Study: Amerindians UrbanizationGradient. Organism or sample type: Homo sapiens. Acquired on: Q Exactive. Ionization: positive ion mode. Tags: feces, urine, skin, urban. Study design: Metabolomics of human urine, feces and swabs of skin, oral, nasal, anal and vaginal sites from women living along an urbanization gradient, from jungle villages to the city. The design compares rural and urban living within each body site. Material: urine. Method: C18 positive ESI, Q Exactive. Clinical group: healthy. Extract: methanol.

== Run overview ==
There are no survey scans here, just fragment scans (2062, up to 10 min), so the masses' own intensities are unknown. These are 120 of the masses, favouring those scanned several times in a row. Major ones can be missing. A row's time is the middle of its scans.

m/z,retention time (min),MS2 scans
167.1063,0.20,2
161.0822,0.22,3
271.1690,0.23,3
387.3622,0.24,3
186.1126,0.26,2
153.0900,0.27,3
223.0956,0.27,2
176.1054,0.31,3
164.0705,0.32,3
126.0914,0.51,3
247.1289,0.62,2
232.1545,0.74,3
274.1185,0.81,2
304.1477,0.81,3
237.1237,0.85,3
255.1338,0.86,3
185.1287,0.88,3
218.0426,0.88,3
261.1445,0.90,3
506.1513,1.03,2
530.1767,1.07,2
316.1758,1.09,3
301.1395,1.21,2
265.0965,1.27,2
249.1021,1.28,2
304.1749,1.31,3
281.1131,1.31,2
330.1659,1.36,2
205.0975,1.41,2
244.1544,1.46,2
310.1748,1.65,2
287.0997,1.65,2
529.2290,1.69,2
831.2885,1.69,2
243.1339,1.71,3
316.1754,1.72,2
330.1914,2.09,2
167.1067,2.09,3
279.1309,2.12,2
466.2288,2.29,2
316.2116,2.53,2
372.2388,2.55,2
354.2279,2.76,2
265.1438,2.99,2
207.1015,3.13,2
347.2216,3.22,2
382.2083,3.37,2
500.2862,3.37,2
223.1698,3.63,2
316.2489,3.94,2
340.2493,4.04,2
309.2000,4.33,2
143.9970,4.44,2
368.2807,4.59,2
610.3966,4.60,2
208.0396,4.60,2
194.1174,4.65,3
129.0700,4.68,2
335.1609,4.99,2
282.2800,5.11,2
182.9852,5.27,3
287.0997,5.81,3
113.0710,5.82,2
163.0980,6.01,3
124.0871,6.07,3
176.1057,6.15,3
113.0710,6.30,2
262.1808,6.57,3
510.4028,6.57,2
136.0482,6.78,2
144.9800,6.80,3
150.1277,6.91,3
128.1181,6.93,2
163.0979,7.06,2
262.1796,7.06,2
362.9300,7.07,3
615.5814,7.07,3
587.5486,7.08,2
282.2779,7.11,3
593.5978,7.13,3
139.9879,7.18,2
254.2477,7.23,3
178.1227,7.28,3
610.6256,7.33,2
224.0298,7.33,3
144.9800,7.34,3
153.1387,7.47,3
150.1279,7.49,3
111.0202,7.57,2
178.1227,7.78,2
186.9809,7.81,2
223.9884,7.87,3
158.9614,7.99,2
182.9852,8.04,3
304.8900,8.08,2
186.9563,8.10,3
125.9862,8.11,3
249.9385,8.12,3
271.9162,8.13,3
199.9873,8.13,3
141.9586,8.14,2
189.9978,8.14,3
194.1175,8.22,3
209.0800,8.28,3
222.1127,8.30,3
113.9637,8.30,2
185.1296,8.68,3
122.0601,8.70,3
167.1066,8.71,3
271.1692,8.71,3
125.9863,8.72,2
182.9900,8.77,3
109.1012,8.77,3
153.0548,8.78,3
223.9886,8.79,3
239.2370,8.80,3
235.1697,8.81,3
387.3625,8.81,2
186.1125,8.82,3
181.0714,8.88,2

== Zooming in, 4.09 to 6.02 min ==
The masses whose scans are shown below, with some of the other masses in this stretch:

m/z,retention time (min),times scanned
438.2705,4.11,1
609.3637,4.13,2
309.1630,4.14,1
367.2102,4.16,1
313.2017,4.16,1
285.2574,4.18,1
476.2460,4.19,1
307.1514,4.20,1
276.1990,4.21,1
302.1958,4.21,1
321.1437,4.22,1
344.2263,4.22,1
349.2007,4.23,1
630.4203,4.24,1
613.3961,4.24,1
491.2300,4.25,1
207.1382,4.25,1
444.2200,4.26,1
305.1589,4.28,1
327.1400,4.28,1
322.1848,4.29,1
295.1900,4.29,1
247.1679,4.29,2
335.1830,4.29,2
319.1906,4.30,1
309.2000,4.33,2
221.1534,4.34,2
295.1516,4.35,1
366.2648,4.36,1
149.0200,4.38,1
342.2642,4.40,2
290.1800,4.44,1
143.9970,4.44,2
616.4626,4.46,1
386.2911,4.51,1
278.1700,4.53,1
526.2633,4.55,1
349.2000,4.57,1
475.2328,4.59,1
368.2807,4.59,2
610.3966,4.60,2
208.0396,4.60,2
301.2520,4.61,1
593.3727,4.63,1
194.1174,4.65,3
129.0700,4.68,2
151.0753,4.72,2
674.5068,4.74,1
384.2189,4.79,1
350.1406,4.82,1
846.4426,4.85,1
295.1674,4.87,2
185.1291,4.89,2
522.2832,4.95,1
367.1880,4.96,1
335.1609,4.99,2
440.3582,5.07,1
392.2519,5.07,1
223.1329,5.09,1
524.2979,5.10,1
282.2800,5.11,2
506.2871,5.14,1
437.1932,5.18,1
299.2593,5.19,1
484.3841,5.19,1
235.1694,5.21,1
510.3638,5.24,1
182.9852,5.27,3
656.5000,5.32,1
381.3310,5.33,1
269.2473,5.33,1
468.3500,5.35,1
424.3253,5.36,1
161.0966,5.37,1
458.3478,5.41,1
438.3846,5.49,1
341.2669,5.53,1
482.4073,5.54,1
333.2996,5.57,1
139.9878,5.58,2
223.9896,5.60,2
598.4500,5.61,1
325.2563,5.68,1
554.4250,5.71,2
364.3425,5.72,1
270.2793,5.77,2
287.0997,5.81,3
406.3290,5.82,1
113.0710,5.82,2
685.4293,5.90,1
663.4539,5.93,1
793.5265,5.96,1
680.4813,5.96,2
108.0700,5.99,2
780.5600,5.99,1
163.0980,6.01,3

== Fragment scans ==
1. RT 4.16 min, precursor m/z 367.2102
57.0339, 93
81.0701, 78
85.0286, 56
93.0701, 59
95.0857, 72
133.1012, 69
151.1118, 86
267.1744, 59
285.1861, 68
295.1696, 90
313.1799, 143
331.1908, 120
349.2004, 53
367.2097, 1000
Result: Best ion formula, uncertain: C20H31O6+. Estimated probability 0.55.
Peak formulas, by exact mass:
- m/z 57.0339 C3H5O+
- m/z 81.0701 C6H9+
- m/z 85.0286 C4H5O2+
- m/z 93.0701 C7H9+
- m/z 95.0857 C7H11+
- m/z 133.1012 C10H13+
- m/z 151.1118 C10H15O+
- m/z 267.1744 C19H23O+
- m/z 285.1861 C19H25O2+
- m/z 295.1696 C20H23O2+
- m/z 313.1799 C20H25O3+ loss of 3 H2O
- m/z 331.1908 C20H27O4+ loss of 2 H2O
- m/z 349.2004 C20H29O5+ loss of H2O
- m/z 367.2097 C20H31O6+ (precursor)

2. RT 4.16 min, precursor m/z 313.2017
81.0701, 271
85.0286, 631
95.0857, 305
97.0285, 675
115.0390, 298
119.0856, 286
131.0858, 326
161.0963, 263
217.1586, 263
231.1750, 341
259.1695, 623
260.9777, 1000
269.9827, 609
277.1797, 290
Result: Best ion formula, uncertain: C17H29O5+. Estimated probability 0.63.
Peak formulas, by exact mass:
- m/z 81.0701 C6H9+
- m/z 85.0286 C4H5O2+
- m/z 95.0857 C7H11+
- m/z 97.0285 C5H5O2+
- m/z 115.0390 C5H7O3+
- m/z 119.0856 C9H11+
- m/z 131.0858 C10H11+
- m/z 161.0963 C11H13O+
- m/z 217.1586 C15H21O+
- m/z 231.1750 C16H23O+
- m/z 259.1695 C17H23O2+ loss of 3 H2O
- m/z 277.1797 C17H25O3+ loss of 2 H2O

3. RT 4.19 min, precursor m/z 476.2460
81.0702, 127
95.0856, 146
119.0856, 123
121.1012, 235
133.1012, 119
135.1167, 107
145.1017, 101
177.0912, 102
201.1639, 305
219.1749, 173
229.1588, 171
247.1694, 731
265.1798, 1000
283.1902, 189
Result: C22H38NO10+; most likely C22H34O10 as [M+NH4]+. No structure assigned. A better scan would help confirm this. Estimated probability 0.81.
Peak formulas, by exact mass:
- m/z 81.0702 C6H9+
- m/z 95.0856 C7H11+
- m/z 119.0856 C9H11+
- m/z 121.1012 C9H13+
- m/z 133.1012 C10H13+
- m/z 135.1167 C10H15+
- m/z 145.1017 C11H13+
- m/z 177.0912 C11H13O2+
- m/z 201.1639 C15H21+
- m/z 219.1749 C15H23O+
- m/z 229.1588 C16H21O+
- m/z 247.1694 C16H23O2+
- m/z 265.1798 C16H25O3+
- m/z 283.1902 C16H27O4+

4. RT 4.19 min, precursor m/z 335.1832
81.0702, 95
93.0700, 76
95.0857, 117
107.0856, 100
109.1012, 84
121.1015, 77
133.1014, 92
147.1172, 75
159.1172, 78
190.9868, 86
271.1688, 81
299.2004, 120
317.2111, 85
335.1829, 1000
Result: C17H28NaO5+; most likely C17H28O5 as [M+Na]+. No structure assigned. Estimated probability 0.88.
Peak formulas, by exact mass:
- m/z 81.0702 C6H9+
- m/z 93.0700 C7H9+
- m/z 95.0857 C7H11+
- m/z 107.0856 C8H11+
- m/z 109.1012 C8H13+
- m/z 121.1015 C9H13+
- m/z 133.1014 C10H13+
- m/z 147.1172 C11H15+
- m/z 159.1172 C12H15+
- m/z 335.1829 C17H28NaO5+ (precursor)

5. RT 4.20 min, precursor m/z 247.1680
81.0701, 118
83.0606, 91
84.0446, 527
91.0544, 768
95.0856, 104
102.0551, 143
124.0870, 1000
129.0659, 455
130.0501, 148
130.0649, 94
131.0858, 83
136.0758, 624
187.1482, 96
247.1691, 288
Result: Best ion formula, uncertain: C16H23O2+.

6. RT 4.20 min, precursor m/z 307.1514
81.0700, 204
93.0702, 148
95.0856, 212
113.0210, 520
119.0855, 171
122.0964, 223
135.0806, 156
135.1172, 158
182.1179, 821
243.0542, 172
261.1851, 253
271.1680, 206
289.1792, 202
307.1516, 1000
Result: C15H24NaO5+; most likely C15H24O5 as [M+Na]+. No structure assigned. Estimated probability 0.84.
Peak formulas, by exact mass:
- m/z 81.0700 C6H9+
- m/z 93.0702 C7H9+
- m/z 95.0856 C7H11+
- m/z 113.0210 C3H6NaO3+
- m/z 119.0855 C9H11+
- m/z 135.0806 C9H11O+
- m/z 135.1172 C10H15+
- m/z 307.1516 C15H24NaO5+ (precursor)

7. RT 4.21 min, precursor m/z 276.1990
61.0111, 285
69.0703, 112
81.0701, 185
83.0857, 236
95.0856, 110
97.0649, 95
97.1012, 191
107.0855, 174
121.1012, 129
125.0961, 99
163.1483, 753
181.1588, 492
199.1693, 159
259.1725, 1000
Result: Neutral losses: NH3 to 259.1725. Tentative formulas, best first: C14H30NO2S+, score 0.89. The first would be C14H29NO2S as [M+H]+. If C14H30NO2S+: assigned product ions: 259.1725 C14H27O2S+, 199.1693 C12H23O2+, 181.1588 C12H21O+, 163.1483 C12H19+, 125.0961 C8H13O+, 121.1012 C9H13+, 107.0855 C8H11+, 97.1012 C7H13+, 97.0649 C6H9O+, 95.0856 C7H11+, 83.0857 C6H11+, 81.0701 C6H9+, 69.0703 C5H9+, 61.0111 C2H5S+.

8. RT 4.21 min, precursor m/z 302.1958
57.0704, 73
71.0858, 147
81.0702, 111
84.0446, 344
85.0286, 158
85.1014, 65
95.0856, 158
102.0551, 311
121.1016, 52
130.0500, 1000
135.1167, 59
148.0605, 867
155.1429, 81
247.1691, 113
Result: Likely Glu-C10:0, CCCCCCCCCC(=O)NC(CCC(=O)O)C(=O)O (C15H27NO5, [M+H]+). Estimated probability 0.73. Class: Carboxylic acids and derivatives.
Peak formulas, by exact mass:
- m/z 57.0704 C4H9+ (*CCCC)
- m/z 71.0858 C5H11+ (*CCCCC)
- m/z 81.0702 C6H9+
- m/z 84.0446 C4H6NO+
- m/z 85.0286 C4H5O2+
- m/z 85.1014 C6H13+ (*CCCCCC)
- m/z 95.0856 C7H11+
- m/z 102.0551 C4H8NO2+
- m/z 121.1016 C9H13+
- m/z 130.0500 C5H8NO3+
- m/z 135.1167 C10H15+
- m/z 148.0605 C5H10NO4+ (*NC(CCC(=O)O)C(=O)O)
- m/z 155.1429 C10H19O+ (*C(=O)CCCCCCCCC)
Structure candidates for C15H27NO5 [M+H]+, most likely first:
- Glu-C10:0, CCCCCCCCCC(=O)NC(CCC(=O)O)C(=O)O 0.73
- something else 0.27

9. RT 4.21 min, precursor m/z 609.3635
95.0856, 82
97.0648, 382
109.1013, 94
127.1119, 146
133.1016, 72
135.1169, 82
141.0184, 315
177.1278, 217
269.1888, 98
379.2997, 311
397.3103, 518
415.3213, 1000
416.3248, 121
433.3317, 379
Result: C33H53O10+; most likely C33H52O10 as [M+H]+. No structure assigned. Estimated probability 0.86. Class: Steroids and steroid derivatives.
Peak formulas, by exact mass:
- m/z 95.0856 C7H11+
- m/z 97.0648 C6H9O+
- m/z 109.1013 C8H13+
- m/z 127.1119 C8H15O+
- m/z 133.1016 C10H13+
- m/z 135.1169 C10H15+
- m/z 141.0184 C6H5O4+
- m/z 177.1278 C12H17O+
- m/z 269.1888 C19H25O+
- m/z 379.2997 C27H39O+
- m/z 397.3103 C27H41O2+
- m/z 415.3213 C27H43O3+
- m/z 433.3317 C27H45O4+

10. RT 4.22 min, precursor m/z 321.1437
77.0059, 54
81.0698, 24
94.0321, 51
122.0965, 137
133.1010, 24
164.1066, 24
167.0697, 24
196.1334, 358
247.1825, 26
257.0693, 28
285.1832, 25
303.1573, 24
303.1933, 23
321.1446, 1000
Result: Best ion formula, uncertain: C16H21N2O5+. The call may need more than this one scan. Estimated probability 0.62.
Peak formulas, by exact mass:
- m/z 81.0698 C6H9+
- m/z 122.0965 C8H12N+
- m/z 133.1010 C10H13+
- m/z 164.1066 C10H14NO+
- m/z 167.0697 C9H11O3+
- m/z 196.1334 C11H18NO2+
- m/z 321.1446 C16H21N2O5+ (precursor)

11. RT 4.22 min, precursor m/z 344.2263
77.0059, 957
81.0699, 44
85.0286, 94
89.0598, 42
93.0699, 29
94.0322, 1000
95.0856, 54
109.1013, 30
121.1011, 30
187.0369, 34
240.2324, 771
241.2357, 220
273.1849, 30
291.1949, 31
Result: Best ion formula, uncertain: C14H34NO8+. A better scan would help confirm this. Much of the strong signal is not assigned to this ion.

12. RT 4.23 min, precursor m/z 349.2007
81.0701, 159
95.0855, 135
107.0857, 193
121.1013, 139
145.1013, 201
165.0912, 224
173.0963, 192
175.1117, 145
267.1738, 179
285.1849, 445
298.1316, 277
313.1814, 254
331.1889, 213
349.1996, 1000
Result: C20H29O5+; most likely C20H28O5 as [M+H]+. No structure assigned. Estimated probability 0.82.
Peak formulas, by exact mass:
- m/z 81.0701 C6H9+
- m/z 95.0855 C7H11+
- m/z 107.0857 C8H11+
- m/z 121.1013 C9H13+
- m/z 145.1013 C11H13+
- m/z 165.0912 C10H13O2+
- m/z 173.0963 C12H13O+
- m/z 175.1117 C12H15O+
- m/z 267.1738 C19H23O+
- m/z 285.1849 C19H25O2+ loss of CH2O2 + H2O
- m/z 313.1814 C20H25O3+ loss of 2 H2O
- m/z 331.1889 C20H27O4+ loss of H2O
- m/z 349.1996 C20H29O5+ (precursor)

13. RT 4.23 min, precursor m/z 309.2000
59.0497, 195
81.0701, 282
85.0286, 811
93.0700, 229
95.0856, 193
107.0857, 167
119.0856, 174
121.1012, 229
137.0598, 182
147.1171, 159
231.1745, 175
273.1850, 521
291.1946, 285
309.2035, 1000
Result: Small ions: 147.1171 C11H15+, 121.1012 C9H13+, 119.0856 C9H11+, 107.0857 C8H11+, 95.0856 C7H11+, 93.0700 C7H9+, 85.0286 C4H5O2+, 81.0701 C6H9+, 59.0497 C3H7O+.

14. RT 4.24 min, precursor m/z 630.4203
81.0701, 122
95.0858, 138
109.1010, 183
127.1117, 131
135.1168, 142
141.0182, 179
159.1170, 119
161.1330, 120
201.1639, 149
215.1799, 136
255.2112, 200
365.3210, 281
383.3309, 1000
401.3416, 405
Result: C33H60NO10+; most likely C33H56O10 as [M+NH4]+. No structure assigned. Estimated probability 0.96. Class: Steroids and steroid derivatives.
Peak formulas, by exact mass:
- m/z 81.0701 C6H9+
- m/z 95.0858 C7H11+
- m/z 109.1010 C8H13+
- m/z 127.1117 C8H15O+
- m/z 135.1168 C10H15+
- m/z 141.0182 C6H5O4+
- m/z 159.1170 C12H15+
- m/z 161.1330 C12H17+
- m/z 201.1639 C15H21+
- m/z 215.1799 C16H23+
- m/z 255.2112 C19H27+
- m/z 401.3416 C27H45O2+

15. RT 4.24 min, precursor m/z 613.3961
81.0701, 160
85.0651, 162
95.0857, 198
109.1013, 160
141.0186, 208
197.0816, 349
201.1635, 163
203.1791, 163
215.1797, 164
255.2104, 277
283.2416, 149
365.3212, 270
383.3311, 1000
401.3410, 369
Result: Appears at about the same time as scan 14, and together they fit one molecule, C33H56O10, as [M+NH4]+ there and [M+H]+ here. So this ion is probably C33H57O10+.
Peak formulas, by exact mass:
- m/z 81.0701 C6H9+
- m/z 85.0651 C5H9O+
- m/z 95.0857 C7H11+
- m/z 109.1013 C8H13+
- m/z 141.0186 C6H5O4+
- m/z 197.0816 C10H13O4+
- m/z 201.1635 C15H21+
- m/z 203.1791 C15H23+
- m/z 215.1797 C16H23+
- m/z 255.2104 C19H27+
- m/z 283.2416 C21H31+
- m/z 383.3311 C27H43O+
- m/z 401.3410 C27H45O2+

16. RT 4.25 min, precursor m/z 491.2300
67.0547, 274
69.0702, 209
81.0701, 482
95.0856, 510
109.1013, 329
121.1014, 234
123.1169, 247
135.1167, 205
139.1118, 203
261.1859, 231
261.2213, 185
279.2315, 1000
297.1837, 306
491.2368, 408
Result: C26H35O9+; most likely C26H34O9 as [M+H]+. No structure assigned. A better scan would help confirm this. Estimated probability 0.76.
Peak formulas, by exact mass:
- m/z 67.0547 C5H7+
- m/z 69.0702 C5H9+
- m/z 81.0701 C6H9+
- m/z 95.0856 C7H11+
- m/z 109.1013 C8H13+
- m/z 121.1014 C9H13+
- m/z 123.1169 C9H15+
- m/z 135.1167 C10H15+
- m/z 139.1118 C9H15O+
- m/z 261.1859 C17H25O2+
- m/z 261.2213 C18H29O+
- m/z 279.2315 C18H31O2+
- m/z 297.1837 C20H25O2+
Structure candidates for C26H34O9 [M+H]+, most likely first:
- 4-Ketoretinoic acid glucuronide, CC(C=CC1=C(C)C(=O)CCC1(C)C)=CC=CC(C)=CC(=O)OC1OC(C(=O)O)C(O)C(O)C1O 0.35
- 4-Oxo-9-cis-retinoyl-beta-glucuronide, CC(C=CC1=C(C)CCC(=O)C1(C)C)=CC=CC(C)=CC(=O)OC1OC(C(=O)O)C(O)C(O)C1O 0.08
- something else 0.57

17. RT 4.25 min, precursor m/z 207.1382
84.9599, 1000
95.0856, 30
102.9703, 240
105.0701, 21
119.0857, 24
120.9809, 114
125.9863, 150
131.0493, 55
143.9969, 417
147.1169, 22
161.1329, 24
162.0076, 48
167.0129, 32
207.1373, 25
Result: Best ion formula, uncertain: C13H19O2+. A better scan would help confirm this. Much of the strong signal is not assigned to this ion.

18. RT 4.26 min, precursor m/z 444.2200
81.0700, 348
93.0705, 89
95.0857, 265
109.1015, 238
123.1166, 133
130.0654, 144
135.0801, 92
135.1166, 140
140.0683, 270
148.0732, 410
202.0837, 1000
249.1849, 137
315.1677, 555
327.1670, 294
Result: Small ions: 135.1166 C10H15+, 130.0654 C9H8N+, 123.1166 C9H15+, 109.1015 C8H13+, 95.0857 C7H11+, 93.0705 C7H9+, 81.0700 C6H9+.

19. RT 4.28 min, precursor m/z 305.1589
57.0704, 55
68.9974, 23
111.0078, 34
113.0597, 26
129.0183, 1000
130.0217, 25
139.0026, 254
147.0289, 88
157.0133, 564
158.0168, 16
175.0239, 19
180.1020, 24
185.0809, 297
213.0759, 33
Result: [M+H]+ of C14H24O7; a weak lead is 5-butoxy-3-butoxycarbonyl-3-hydroxy-5-oxopentanoic acid, CCCCOC(=O)CC(O)(CC(=O)O)C(=O)OCCCC or something close to it. Estimated probability 0.52. Class: Carboxylic acids and derivatives.
Peak formulas, by exact mass:
- m/z 57.0704 C4H9+
- m/z 129.0183 C5H5O4+
- m/z 147.0289 C5H7O5+
- m/z 157.0133 C6H5O5+
- m/z 185.0809 C9H13O4+
Structure candidates for C14H24O7 [M+H]+, most likely first:
- 5-butoxy-3-butoxycarbonyl-3-hydroxy-5-oxopentanoic acid, CCCCOC(=O)CC(O)(CC(=O)O)C(=O)OCCCC 0.36
- 1,3-Dibutyl citrate, CCCCOC(=O)CC(O)(CC(=O)OCCCC)C(=O)O 0.22
- CCCCOC(=O)CC(O)(CC(=O)OCC)C(=O)OCC 0.03
- something else 0.39

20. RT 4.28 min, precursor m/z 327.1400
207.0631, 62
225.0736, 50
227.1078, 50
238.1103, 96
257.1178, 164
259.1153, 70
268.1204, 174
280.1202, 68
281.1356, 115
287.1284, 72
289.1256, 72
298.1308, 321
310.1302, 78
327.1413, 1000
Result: Comes out with scan 19, and together they fit one molecule, C14H24O7, as [M+H]+ there and [M+Na]+ here. That would make the ion C14H24NaO7+.

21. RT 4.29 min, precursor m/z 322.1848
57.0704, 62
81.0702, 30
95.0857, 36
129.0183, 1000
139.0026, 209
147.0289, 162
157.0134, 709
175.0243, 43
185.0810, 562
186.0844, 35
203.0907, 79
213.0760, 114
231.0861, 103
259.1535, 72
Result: Comes out with scan 19, and the two masses fit one molecule, C14H24O7, as [M+H]+ there and [M+NH4]+ here. Without that clue: [M+NH4]+ of C14H24O7; a weak lead is 1,3-Dibutyl citrate, CCCCOC(=O)CC(O)(CC(=O)OCCCC)C(=O)O or something close to it. Estimated probability 0.50. Class: Carboxylic acids and derivatives.
Peak formulas, by exact mass:
- m/z 57.0704 C4H9+
- m/z 129.0183 C5H5O4+
- m/z 147.0289 C5H7O5+
- m/z 157.0134 C6H5O5+
- m/z 175.0243 C6H7O6+
- m/z 203.0907 C9H15O5+
- m/z 259.1535 C13H23O5+ loss of CH5NO2
Structure candidates for C14H24O7 [M+NH4]+, most likely first:
- 1,3-Dibutyl citrate, CCCCOC(=O)CC(O)(CC(=O)OCCCC)C(=O)O 0.28
- 5-butoxy-3-butoxycarbonyl-3-hydroxy-5-oxopentanoic acid, CCCCOC(=O)CC(O)(CC(=O)O)C(=O)OCCCC 0.09
- something else 0.63

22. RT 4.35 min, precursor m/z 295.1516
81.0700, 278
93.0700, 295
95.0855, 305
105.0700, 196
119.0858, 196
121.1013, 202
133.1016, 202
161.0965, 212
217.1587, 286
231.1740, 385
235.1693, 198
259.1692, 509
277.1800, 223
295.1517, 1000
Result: Ion formula C14H24NaO5+; adduct and structure open. Another ion of the same compound would help confirm this. Estimated probability 0.95.
Peak formulas, by exact mass:
- m/z 81.0700 C6H9+
- m/z 93.0700 C7H9+
- m/z 95.0855 C7H11+
- m/z 105.0700 C8H9+
- m/z 119.0858 C9H11+
- m/z 121.1013 C9H13+
- m/z 133.1016 C10H13+
- m/z 161.0965 C11H13O+
- m/z 295.1517 C14H24NaO5+ (precursor)

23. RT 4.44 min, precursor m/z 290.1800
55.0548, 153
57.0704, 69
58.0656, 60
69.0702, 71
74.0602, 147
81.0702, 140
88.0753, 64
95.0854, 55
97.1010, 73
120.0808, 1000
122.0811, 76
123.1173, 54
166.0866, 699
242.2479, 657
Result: Small ions: 123.1173 C9H15+, 122.0811 C4H12NO3+, 97.1010 C7H13+, 95.0854 C7H11+, 88.0753 C4H10NO+, 81.0702 C6H9+, 74.0602 C3H8NO+, 69.0702 C5H9+, 58.0656 C3H8N+, 57.0704 C4H9+, 55.0548 C4H7+.

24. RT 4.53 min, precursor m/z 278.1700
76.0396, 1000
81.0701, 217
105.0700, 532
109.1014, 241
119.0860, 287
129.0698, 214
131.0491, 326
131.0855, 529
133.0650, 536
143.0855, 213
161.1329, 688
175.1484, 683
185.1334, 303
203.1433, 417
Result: Small ions: 161.1329 C12H17+, 143.0855 C11H11+, 131.0855 C10H11+, 129.0698 C10H9+, 119.0860 C9H11+, 109.1014 C8H13+, 105.0700 C8H9+, 81.0701 C6H9+, 76.0396 C2H6NO2+.

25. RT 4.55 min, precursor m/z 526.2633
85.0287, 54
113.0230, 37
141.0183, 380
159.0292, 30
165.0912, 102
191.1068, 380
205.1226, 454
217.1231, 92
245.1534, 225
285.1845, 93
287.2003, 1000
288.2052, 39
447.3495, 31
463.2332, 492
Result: C26H40NO10+; most likely C26H36O10 as [M+NH4]+. No structure assigned. Estimated probability 0.87. Class: Prenol lipids.
Peak formulas, by exact mass:
- m/z 85.0287 C4H5O2+
- m/z 141.0183 C6H5O4+
- m/z 165.0912 C10H13O2+
- m/z 191.1068 C12H15O2+
- m/z 205.1226 C13H17O2+
- m/z 217.1231 C14H17O2+
- m/z 245.1534 C16H21O2+
- m/z 285.1845 C19H25O2+
- m/z 287.2003 C19H27O2+
- m/z 463.2332 C25H35O8+ loss of CH5NO2

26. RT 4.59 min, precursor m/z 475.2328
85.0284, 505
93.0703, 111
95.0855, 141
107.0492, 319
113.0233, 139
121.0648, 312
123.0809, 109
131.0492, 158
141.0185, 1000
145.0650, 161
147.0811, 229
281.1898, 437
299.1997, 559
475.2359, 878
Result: Best ion formula, uncertain: C26H35O8+. Estimated probability 0.81.
Peak formulas, by exact mass:
- m/z 85.0284 C4H5O2+
- m/z 93.0703 C7H9+
- m/z 95.0855 C7H11+
- m/z 107.0492 C7H7O+
- m/z 113.0233 C5H5O3+
- m/z 121.0648 C8H9O+
- m/z 123.0809 C8H11O+
- m/z 131.0492 C9H7O+
- m/z 141.0185 C6H5O4+
- m/z 145.0650 C10H9O+
- m/z 147.0811 C10H11O+
- m/z 281.1898 C20H25O+
- m/z 299.1997 C20H27O2+
- m/z 475.2359 C26H35O8+ (precursor)

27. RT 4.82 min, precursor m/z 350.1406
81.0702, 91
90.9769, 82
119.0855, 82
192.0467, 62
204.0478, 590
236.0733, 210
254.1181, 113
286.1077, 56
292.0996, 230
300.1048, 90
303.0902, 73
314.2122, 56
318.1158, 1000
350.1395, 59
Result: Neutral losses: CH4O to 318.1158. Small ions: 119.0855 C9H11+, 81.0702 C6H9+.

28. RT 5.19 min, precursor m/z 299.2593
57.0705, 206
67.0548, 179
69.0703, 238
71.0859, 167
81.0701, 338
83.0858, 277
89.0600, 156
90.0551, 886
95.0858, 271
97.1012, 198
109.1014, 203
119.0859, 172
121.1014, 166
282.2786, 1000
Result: Ion formula C18H35O3+; adduct and structure open. Estimated probability 0.93.
Peak formulas, by exact mass:
- m/z 57.0705 C4H9+
- m/z 67.0548 C5H7+
- m/z 69.0703 C5H9+
- m/z 71.0859 C5H11+
- m/z 81.0701 C6H9+
- m/z 83.0858 C6H11+
- m/z 95.0858 C7H11+
- m/z 97.1012 C7H13+
- m/z 109.1014 C8H13+
- m/z 119.0859 C9H11+
- m/z 121.1014 C9H13+

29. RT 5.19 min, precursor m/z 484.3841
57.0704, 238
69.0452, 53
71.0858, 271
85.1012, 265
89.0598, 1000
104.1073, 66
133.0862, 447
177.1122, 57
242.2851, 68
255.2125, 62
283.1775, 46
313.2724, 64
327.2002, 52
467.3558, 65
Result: [M+NH4]+ of C24H50O8; a weak lead is CCCCCCCCCCOCCOCCOCCOCCOCCOCCOCCO or something close to it. Estimated probability 0.64. Class: Organooxygen compounds.
Peak formulas, by exact mass:
- m/z 57.0704 C4H9+
- m/z 71.0858 C5H11+
- m/z 85.1012 C6H13+
- m/z 89.0598 C4H9O2+
- m/z 133.0862 C6H13O3+
- m/z 177.1122 C8H17O4+
- m/z 242.2851 C16H36N+
- m/z 255.2125 C19H27+
- m/z 327.2002 C14H31O8+
- m/z 467.3558 C24H51O8+ loss of NH3

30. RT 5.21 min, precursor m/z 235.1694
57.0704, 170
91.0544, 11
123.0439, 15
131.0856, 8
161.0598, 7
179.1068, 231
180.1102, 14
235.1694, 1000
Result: [M+H]+ of C15H22O2; a weak lead is 3,5-Ditert-butyl-4-hydroxybenzaldehyde, CC(C)(C)c1cc(C=O)cc(C(C)(C)C)c1O or something close to it. Estimated probability 0.59.
Peak formulas, by exact mass:
- m/z 57.0704 C4H9+
- m/z 91.0544 C7H7+
- m/z 123.0439 C7H7O2+
- m/z 179.1068 C11H15O2+ loss of C4H8
- m/z 235.1694 C15H23O2+ (precursor)
Structure candidates for C15H22O2 [M+H]+, most likely first:
- 3,5-Ditert-butyl-4-hydroxybenzaldehyde, CC(C)(C)c1cc(C=O)cc(C(C)(C)C)c1O 0.44
- 3,5-Di-tert-butylsalicylaldehyde, CC(C)(C)c1cc(C=O)c(O)c(C(C)(C)C)c1 0.06
- something else 0.50

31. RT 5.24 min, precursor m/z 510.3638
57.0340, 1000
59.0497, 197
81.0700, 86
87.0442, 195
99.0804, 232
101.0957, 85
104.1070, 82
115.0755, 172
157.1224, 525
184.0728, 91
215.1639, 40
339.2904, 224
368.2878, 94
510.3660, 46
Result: Small ions: 104.1070 C5H14NO+, 87.0442 C4H7O2+, 81.0700 C6H9+, 59.0497 C3H7O+, 57.0340 C3H5O+. Tentative formulas, best first: C29H52NO4S+, score 0.10.

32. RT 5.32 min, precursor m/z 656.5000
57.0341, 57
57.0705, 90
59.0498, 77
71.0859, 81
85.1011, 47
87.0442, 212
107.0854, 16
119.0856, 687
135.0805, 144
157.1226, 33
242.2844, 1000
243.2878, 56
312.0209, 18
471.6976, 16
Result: Small ions: 119.0856 C9H11+, 87.0442 C4H7O2+, 71.0859 C5H11+, 59.0498 C3H7O+, 57.0705 C4H9+, 57.0341 C3H5O+. Tentative formulas, best first: C39H66N3O5+, score 0.15.

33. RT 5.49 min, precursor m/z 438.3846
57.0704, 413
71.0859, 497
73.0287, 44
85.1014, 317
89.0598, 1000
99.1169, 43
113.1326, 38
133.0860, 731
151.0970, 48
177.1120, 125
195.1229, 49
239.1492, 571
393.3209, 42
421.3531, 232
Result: Small ions: 89.0598 C4H9O2+, 85.1014 C6H13+, 71.0859 C5H11+, 57.0704 C4H9+.

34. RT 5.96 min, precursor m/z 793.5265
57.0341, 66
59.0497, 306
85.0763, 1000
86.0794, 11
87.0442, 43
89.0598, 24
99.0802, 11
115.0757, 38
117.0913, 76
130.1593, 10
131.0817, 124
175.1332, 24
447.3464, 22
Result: Small ions: 131.0817 C5H11N2O2+, 117.0913 C6H13O2+, 85.0763 C4H9N2+, 59.0497 C3H7O+, 57.0341 C3H5O+.

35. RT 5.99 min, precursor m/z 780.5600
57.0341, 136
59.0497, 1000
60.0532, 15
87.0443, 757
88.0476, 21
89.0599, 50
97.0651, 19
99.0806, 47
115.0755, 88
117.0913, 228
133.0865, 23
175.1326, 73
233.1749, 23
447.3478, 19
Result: Small ions: 117.0913 C6H13O2+, 89.0599 C4H9O2+, 87.0443 C4H7O2+, 59.0497 C3H7O+, 57.0341 C3H5O+.

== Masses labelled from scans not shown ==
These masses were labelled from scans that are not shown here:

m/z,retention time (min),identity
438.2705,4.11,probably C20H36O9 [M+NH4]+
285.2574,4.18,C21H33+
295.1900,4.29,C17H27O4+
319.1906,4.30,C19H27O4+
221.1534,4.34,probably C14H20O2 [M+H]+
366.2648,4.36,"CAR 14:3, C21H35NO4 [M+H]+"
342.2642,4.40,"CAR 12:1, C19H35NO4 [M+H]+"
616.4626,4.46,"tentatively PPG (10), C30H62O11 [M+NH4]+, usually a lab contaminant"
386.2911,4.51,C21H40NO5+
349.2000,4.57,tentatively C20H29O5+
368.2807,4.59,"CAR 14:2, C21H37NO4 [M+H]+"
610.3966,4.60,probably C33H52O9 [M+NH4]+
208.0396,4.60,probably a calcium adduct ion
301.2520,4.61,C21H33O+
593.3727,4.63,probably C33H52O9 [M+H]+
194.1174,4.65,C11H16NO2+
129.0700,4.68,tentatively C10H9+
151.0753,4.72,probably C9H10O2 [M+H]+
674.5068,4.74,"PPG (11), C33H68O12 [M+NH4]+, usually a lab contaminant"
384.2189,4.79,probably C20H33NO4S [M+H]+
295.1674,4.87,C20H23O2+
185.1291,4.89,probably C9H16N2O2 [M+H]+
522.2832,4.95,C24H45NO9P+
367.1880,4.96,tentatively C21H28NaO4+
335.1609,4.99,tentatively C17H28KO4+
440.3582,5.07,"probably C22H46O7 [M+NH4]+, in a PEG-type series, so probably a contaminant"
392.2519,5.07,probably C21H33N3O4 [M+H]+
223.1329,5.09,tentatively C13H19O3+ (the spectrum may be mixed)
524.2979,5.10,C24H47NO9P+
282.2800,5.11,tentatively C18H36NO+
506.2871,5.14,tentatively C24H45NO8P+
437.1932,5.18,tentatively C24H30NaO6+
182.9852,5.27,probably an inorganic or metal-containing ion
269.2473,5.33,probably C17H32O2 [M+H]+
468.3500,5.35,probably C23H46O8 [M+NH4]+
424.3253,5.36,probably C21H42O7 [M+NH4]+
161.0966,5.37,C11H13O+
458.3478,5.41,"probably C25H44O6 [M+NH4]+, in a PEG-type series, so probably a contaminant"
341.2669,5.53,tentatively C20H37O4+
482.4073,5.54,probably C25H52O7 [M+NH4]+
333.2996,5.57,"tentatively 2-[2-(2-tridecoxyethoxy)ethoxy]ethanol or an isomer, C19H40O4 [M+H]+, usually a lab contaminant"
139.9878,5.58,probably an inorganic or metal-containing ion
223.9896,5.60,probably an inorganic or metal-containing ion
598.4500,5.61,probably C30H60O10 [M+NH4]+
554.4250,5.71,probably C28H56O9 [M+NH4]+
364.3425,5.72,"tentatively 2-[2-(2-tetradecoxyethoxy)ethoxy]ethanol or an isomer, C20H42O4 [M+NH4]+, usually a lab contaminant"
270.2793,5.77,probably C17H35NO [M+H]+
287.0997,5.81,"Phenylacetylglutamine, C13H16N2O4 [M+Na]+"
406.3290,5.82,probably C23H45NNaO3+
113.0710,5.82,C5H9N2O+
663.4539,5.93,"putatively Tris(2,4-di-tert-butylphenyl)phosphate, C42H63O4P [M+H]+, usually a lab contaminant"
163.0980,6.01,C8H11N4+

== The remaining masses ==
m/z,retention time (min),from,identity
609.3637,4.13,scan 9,probably C33H52O10 [M+H]+
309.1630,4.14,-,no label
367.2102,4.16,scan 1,tentatively C20H31O6+
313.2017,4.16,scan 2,tentatively C17H29O5+
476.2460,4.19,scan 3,probably C22H34O10 [M+NH4]+
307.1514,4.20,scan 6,probably C15H24O5 [M+Na]+
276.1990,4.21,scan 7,no label
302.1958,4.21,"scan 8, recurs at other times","likely Glu-C10:0, C15H27NO5 [M+H]+ (perhaps background, or a peak's tail)"
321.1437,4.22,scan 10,tentatively C16H21N2O5+
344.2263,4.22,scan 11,tentatively C14H34NO8+ (the spectrum may be mixed)
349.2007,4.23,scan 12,probably C20H28O5 [M+H]+
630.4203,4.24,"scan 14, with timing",probably [M+NH4]+ of the molecule that gives 613.3961 (C33H56O10)
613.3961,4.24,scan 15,probably C33H56O10 [M+H]+
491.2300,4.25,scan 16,probably C26H34O9 [M+H]+
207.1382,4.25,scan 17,tentatively C13H19O2+ (the spectrum may be mixed)
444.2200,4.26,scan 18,no label
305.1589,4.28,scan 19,"tentatively 5-butoxy-3-butoxycarbonyl-3-hydroxy-5-oxopentanoic acid or an isomer, C14H24O7 [M+H]+"
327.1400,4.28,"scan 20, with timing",probably [M+Na]+ of the molecule that gives 305.1589 (C14H24O7)
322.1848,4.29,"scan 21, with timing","tentatively 1,3-Dibutyl citrate or an isomer, C14H24O7 [M+NH4]+, usually a lab contaminant, though it may just be [M+NH4]+ of the molecule that gives 305.1589 (C14H24O7)"
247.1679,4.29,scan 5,tentatively C16H23O2+
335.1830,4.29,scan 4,probably C17H28O5 [M+Na]+
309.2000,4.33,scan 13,no label
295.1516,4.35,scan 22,probably C14H24NaO5+
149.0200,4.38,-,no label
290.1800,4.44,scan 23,no label
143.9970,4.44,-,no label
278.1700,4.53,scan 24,no label
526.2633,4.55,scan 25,probably C26H36O10 [M+NH4]+
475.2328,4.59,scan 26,tentatively C26H35O8+
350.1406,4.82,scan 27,no label
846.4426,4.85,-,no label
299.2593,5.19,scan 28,C18H35O3+
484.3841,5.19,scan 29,"tentatively CCCCCCCCCCOCCOCCOCCOCCOCCOCCOCCO or an isomer, C24H50O8 [M+NH4]+, usually a lab contaminant"
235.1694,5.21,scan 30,"tentatively 3,5-Ditert-butyl-4-hydroxybenzaldehyde or an isomer, C15H22O2 [M+H]+, usually a lab contaminant"
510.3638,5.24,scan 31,no label
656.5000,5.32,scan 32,no label
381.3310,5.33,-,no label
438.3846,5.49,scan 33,no label
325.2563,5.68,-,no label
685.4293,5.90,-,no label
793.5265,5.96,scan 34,no label
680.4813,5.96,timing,"probably [M+NH4]+ of the molecule that gives 663.4539 (putatively Tris(2,4-di-tert-butylphenyl)phosphate), usually a lab contaminant"
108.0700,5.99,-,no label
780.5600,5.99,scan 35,no label

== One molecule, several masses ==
- At 4.24 min, 2 masses probably come from one molecule, C33H56O10: 613.3961 [M+H]+ and 630.4203 [M+NH4]+.
- At 4.28 min, 2 masses probably come from one molecule, tentatively 5-butoxy-3-butoxycarbonyl-3-hydroxy-5-oxopentanoic acid or an isomer (C14H24O7): 305.1589 [M+H]+ and 327.1400 [M+Na]+.
- At 5.93 min, 2 masses probably come from one molecule, putatively Tris(2,4-di-tert-butylphenyl)phosphate (C42H63O4P), usually a lab contaminant: 663.4539 [M+H]+ and 680.4813 [M+NH4]+.